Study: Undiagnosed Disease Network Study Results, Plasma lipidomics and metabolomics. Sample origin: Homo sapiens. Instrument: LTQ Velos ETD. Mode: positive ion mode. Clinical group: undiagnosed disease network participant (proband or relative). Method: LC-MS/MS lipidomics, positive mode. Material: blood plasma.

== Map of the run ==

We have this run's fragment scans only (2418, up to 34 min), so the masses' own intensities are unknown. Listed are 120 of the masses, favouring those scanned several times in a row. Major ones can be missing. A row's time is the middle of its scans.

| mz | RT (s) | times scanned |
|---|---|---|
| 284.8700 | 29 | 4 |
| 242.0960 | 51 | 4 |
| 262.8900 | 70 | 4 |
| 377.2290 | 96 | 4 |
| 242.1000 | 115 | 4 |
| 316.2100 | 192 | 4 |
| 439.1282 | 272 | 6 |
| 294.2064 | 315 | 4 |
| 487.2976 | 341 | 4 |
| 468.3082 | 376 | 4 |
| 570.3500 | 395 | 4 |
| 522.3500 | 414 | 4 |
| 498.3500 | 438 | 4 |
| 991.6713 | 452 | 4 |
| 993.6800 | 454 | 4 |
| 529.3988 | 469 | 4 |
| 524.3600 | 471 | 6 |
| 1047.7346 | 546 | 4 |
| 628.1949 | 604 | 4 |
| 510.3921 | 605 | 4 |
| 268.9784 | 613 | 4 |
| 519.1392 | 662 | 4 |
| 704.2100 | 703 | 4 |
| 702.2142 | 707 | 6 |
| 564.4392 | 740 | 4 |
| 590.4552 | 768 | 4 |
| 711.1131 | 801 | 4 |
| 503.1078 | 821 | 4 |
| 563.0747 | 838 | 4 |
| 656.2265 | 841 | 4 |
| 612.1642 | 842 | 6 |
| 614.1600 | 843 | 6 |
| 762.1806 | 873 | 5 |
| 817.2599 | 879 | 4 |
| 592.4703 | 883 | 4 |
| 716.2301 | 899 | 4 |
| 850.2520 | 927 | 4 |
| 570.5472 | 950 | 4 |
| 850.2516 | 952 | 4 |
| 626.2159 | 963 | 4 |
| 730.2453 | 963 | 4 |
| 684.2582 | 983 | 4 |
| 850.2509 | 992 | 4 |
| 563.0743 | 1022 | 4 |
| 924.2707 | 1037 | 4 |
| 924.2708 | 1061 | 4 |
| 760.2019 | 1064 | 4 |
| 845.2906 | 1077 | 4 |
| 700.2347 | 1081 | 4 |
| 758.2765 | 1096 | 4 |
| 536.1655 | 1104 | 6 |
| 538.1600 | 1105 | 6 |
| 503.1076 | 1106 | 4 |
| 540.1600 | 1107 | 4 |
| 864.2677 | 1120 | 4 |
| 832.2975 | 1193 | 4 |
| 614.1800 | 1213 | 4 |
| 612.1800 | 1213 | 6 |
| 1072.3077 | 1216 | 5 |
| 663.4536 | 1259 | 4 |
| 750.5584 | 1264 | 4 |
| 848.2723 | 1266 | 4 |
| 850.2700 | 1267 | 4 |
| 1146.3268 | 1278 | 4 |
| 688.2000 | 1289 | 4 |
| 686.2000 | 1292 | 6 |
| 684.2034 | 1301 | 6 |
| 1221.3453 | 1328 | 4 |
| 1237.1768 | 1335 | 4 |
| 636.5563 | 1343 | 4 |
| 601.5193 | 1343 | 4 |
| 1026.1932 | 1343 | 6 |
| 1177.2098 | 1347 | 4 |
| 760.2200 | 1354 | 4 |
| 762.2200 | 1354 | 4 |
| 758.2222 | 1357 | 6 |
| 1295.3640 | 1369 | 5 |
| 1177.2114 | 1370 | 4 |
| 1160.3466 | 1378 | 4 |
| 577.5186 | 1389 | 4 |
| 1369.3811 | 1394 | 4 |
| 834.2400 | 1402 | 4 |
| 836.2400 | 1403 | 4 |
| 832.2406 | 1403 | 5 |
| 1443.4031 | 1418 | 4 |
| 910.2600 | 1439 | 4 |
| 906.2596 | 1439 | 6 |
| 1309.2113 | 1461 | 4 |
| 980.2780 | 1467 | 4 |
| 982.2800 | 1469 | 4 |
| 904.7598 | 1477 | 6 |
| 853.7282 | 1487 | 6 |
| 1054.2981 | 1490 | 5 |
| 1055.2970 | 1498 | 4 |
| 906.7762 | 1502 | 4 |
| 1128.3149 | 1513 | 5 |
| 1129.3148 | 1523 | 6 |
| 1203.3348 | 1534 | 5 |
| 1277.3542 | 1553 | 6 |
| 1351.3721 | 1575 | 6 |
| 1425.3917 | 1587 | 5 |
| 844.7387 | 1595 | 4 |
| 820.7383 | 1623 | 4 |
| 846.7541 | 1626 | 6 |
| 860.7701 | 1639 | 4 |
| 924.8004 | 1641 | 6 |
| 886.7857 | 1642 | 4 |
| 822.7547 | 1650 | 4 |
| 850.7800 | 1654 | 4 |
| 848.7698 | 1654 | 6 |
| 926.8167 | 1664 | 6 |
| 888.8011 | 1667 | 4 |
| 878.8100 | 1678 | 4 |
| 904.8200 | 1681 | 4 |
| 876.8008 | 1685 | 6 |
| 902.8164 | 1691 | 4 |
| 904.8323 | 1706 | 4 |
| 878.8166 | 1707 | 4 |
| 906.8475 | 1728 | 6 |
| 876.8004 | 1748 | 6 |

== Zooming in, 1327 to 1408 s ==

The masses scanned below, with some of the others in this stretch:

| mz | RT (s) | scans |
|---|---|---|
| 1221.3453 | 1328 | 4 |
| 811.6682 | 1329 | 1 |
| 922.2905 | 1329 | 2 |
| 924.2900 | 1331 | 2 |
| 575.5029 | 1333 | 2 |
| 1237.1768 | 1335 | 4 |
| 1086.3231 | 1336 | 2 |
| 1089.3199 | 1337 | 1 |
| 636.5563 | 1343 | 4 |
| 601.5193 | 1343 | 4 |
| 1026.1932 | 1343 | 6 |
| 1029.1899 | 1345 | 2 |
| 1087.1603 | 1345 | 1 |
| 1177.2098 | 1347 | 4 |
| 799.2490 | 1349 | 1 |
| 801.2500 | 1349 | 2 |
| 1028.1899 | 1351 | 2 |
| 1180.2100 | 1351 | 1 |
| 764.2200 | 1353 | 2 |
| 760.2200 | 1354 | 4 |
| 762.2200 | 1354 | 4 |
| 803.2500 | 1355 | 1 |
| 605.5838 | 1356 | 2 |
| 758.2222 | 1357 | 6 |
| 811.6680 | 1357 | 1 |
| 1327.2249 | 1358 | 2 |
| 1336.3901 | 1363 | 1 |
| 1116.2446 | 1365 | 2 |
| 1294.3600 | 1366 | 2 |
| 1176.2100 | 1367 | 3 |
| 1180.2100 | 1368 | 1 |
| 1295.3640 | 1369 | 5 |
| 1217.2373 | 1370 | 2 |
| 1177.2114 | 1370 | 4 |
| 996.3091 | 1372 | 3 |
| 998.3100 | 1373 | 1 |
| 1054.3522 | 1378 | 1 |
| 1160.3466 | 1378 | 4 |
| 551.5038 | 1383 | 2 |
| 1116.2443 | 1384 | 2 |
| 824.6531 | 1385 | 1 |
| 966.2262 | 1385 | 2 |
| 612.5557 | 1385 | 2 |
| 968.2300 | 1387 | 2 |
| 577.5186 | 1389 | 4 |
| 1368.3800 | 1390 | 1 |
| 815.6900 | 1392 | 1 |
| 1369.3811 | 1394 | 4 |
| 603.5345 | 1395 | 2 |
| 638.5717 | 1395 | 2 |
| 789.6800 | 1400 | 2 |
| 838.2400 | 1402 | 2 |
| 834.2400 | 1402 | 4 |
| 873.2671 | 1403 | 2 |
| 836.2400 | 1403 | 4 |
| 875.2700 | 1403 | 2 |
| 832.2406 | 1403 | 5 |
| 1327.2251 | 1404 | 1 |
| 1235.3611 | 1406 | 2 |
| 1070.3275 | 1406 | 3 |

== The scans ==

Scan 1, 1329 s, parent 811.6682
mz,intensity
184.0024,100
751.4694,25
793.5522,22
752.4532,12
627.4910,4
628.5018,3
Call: Tentative composition C47H92N2O6P+.

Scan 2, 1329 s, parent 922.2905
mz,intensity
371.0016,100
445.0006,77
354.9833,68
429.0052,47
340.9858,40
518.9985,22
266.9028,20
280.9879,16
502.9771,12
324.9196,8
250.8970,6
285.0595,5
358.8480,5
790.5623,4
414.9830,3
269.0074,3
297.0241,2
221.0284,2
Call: Likely siloxane background ion. This scan alone may not settle the call.

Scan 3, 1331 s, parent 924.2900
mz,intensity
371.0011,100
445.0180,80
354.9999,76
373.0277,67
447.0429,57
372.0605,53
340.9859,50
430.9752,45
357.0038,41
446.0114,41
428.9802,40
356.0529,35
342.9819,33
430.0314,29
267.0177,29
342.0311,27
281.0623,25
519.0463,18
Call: Likely siloxane background ion. This scan alone may not settle the call.

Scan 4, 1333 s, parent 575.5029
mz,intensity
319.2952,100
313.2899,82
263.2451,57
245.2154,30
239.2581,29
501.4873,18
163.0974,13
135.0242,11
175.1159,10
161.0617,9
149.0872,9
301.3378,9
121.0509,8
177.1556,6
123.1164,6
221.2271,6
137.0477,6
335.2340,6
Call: Tentative composition C37H67O4+. Some main peaks are unassigned, so the spectrum may be mixed.

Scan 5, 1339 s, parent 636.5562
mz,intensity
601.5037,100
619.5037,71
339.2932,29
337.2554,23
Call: Tentative composition C39H74NO5+.

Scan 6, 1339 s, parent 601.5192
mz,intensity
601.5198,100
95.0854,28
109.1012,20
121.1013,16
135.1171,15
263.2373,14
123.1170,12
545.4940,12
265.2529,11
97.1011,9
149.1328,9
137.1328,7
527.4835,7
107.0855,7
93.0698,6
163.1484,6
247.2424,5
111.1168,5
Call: Tentative composition C39H69O4+.
Fragment ions:
- 93.0698 C7H9+
- 95.0854 C7H11+
- 97.1011 C7H13+
- 107.0855 C8H11+
- 109.1012 C8H13+
- 111.1168 C8H15+
- 121.1013 C9H13+
- 123.1170 C9H15+
- 135.1171 C10H15+
- 137.1328 C10H17+
- 149.1328 C11H17+
- 163.1484 C12H19+
- 247.2424 C18H31+
- 263.2373 C18H31O+
- 265.2529 C18H33O+
- 527.4835 C36H63O2+ (loss of C3H6O2)
- 545.4940 C36H65O3+ (loss of C3H4O)
- 601.5198 precursor

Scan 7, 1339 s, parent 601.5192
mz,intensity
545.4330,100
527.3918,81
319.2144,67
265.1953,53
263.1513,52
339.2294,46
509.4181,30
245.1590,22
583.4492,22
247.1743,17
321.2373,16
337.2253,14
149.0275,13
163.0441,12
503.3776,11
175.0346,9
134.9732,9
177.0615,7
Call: Tentative composition C39H69O4+. This scan alone may not settle the call. Some main peaks are unassigned, so the spectrum may be mixed.

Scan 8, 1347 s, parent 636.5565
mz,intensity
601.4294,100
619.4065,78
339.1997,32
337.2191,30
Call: Tentative composition C39H74NO5+. This scan alone may not settle the call. Some main peaks are unassigned, so the spectrum may be mixed.

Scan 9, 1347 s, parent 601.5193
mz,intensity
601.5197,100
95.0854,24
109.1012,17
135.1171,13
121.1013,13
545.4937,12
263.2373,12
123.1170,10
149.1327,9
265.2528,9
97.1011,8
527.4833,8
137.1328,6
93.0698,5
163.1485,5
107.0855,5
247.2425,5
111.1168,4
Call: Tentative composition C39H69O4+.
Fragment ions:
- 93.0698 C7H9+
- 95.0854 C7H11+
- 97.1011 C7H13+
- 107.0855 C8H11+
- 109.1012 C8H13+
- 111.1168 C8H15+
- 121.1013 C9H13+
- 123.1170 C9H15+
- 135.1171 C10H15+
- 137.1328 C10H17+
- 149.1327 C11H17+
- 163.1485 C12H19+
- 247.2425 C18H31+
- 263.2373 C18H31O+
- 265.2528 C18H33O+
- 527.4833 C36H63O2+ (loss of C3H6O2)
- 545.4937 C36H65O3+ (loss of C3H4O)
- 601.5197 precursor

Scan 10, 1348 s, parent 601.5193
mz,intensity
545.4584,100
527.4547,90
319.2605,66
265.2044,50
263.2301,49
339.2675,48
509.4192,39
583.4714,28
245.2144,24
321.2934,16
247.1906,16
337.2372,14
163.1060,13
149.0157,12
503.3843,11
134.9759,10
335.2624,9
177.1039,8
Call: Tentative composition C39H69O4+. This scan alone may not settle the call. Some main peaks are unassigned, so the spectrum may be mixed.

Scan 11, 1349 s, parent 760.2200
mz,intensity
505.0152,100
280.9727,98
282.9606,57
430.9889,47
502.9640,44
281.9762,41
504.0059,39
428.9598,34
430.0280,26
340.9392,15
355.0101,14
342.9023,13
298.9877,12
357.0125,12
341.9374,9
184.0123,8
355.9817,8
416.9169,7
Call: Likely siloxane background ion. This scan alone may not settle the call.

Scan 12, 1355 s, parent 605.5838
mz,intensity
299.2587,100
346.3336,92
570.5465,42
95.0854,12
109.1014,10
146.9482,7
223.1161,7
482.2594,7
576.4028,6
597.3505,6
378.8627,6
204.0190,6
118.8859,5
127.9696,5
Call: Likely inorganic or metal-containing ion. This scan alone may not settle the call.

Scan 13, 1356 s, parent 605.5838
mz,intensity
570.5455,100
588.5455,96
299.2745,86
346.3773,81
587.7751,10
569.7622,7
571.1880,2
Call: Likely inorganic or metal-containing ion. This scan alone may not settle the call.

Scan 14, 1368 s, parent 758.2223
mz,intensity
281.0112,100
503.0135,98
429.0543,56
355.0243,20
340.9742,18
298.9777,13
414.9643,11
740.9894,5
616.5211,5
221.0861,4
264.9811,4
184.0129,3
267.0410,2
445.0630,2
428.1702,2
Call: Likely siloxane background ion. This scan alone may not settle the call.

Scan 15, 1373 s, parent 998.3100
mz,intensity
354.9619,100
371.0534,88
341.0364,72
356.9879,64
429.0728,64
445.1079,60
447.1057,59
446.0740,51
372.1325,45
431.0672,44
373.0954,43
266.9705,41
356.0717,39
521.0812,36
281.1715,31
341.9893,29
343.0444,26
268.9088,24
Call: Likely siloxane background ion. This scan alone may not settle the call.

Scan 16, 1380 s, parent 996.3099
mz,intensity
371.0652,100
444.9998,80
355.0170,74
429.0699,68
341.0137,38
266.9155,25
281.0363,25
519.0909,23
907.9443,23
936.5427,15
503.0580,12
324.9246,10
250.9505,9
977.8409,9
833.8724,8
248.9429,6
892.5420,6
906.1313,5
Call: Likely siloxane background ion. This scan alone may not settle the call.

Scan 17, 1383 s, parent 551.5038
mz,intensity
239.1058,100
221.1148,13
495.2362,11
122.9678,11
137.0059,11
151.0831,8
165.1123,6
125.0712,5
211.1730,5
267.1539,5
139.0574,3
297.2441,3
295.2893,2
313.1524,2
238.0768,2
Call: The ion is C35H67O4+. This scan alone may not settle the call.

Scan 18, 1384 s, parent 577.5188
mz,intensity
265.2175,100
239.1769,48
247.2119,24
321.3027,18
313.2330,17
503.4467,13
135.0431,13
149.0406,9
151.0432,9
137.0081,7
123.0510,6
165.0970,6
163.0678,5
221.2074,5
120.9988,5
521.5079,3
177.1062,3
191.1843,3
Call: Tentative composition C37H69O4+.

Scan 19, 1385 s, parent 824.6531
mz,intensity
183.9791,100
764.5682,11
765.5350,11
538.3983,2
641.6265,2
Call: Tentative composition C48H91NO7P+.

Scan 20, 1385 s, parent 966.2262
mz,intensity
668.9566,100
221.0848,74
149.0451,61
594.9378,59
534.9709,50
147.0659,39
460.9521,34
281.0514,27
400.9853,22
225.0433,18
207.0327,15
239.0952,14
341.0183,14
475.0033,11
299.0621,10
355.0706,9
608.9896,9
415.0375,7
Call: Likely siloxane background ion.

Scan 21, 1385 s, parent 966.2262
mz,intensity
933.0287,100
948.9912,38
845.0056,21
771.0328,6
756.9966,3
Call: Likely siloxane background ion. This scan alone may not settle the call.

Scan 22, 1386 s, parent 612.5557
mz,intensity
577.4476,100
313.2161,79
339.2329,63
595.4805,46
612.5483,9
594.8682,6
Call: The ion is C37H74NO5+. This scan alone may not settle the call. Some main peaks are unassigned, so the spectrum may be mixed.

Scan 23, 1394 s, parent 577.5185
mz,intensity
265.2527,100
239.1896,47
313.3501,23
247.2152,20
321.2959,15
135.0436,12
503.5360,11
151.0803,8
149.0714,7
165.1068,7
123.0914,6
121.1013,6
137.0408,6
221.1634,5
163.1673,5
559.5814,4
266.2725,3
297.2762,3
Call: Tentative composition C37H69O4+.

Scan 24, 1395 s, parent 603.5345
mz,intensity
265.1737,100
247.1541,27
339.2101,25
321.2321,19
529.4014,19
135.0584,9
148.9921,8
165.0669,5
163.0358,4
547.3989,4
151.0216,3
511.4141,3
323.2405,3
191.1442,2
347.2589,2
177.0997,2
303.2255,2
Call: The ion is C39H71O4+. This scan alone may not settle the call. Some main peaks are unassigned, so the spectrum may be mixed.

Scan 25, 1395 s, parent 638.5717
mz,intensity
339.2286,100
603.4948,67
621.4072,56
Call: Tentative composition C39H76NO5+. This scan alone may not settle the call. Some main peaks are unassigned, so the spectrum may be mixed.

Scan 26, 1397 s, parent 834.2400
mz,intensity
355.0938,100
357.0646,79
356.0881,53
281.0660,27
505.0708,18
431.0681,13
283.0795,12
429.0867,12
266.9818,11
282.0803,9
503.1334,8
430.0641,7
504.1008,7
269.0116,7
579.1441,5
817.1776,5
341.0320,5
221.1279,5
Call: Likely siloxane background ion. This scan alone may not settle the call.

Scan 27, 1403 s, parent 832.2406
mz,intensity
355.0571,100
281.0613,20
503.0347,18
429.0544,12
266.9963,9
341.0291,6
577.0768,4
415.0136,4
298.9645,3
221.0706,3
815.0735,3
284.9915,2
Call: Likely siloxane background ion. This scan alone may not settle the call.

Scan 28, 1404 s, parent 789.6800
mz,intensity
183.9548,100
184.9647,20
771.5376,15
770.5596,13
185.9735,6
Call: Tentative composition C45H94N2O6P+. Another ion of the same compound would help confirm this.

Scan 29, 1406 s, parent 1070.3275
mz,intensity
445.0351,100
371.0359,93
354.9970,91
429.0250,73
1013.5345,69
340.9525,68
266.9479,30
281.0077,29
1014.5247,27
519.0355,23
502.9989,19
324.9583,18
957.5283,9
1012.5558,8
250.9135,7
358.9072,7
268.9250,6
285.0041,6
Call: Likely siloxane background ion. This scan alone may not settle the call.

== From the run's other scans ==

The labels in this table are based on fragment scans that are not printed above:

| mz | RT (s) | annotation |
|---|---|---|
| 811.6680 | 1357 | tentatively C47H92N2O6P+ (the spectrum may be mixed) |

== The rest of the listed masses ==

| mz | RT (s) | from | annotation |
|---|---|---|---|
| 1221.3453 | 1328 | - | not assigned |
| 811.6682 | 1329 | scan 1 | tentatively C47H92N2O6P+ |
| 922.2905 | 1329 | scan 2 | probably a siloxane background ion |
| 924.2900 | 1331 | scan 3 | probably a siloxane background ion |
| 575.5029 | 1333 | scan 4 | tentatively C37H67O4+ (the spectrum may be mixed) |
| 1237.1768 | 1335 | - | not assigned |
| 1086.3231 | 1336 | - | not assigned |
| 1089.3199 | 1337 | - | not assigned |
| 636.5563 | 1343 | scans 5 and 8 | tentatively C39H74NO5+ |
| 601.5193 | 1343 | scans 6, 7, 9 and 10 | tentatively C39H69O4+ |
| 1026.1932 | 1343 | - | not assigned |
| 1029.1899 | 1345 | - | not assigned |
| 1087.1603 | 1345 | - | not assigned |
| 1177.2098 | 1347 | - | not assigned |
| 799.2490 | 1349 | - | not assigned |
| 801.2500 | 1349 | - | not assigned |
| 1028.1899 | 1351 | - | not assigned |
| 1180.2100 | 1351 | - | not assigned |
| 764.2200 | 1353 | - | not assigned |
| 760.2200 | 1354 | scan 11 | probably a siloxane background ion |
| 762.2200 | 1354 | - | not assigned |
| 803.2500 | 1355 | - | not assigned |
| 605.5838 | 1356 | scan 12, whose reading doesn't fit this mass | not assigned |
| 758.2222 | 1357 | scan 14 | probably a siloxane background ion |
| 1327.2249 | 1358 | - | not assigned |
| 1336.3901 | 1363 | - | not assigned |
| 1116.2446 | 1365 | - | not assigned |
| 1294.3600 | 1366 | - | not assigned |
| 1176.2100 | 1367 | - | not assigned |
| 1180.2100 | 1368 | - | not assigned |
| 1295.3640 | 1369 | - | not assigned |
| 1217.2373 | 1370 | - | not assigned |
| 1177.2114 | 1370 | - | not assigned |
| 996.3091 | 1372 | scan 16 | probably a siloxane background ion |
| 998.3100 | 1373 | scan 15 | probably a siloxane background ion |
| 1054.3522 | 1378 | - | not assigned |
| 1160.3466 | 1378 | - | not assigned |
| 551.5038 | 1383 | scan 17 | probably C35H67O4+ |
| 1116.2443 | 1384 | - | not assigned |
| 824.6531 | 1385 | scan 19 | tentatively C48H91NO7P+ |
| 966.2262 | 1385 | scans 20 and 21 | probably a siloxane background ion |
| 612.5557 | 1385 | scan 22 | probably C37H74NO5+ (the spectrum may be mixed) |
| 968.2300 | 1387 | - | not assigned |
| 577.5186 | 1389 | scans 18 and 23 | tentatively C37H69O4+ |
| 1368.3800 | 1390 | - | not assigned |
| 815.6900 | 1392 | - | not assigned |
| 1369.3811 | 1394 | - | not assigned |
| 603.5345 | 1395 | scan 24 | probably C39H71O4+ (the spectrum may be mixed) |
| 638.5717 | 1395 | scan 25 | tentatively C39H76NO5+ (the spectrum may be mixed) |
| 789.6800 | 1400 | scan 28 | tentatively C45H94N2O6P+ |
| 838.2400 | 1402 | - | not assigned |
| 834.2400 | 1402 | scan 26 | probably a siloxane background ion |
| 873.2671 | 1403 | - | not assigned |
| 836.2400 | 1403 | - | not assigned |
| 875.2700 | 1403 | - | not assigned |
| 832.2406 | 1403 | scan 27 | probably a siloxane background ion |
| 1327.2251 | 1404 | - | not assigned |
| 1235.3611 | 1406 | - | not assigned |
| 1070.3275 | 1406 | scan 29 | probably a siloxane background ion |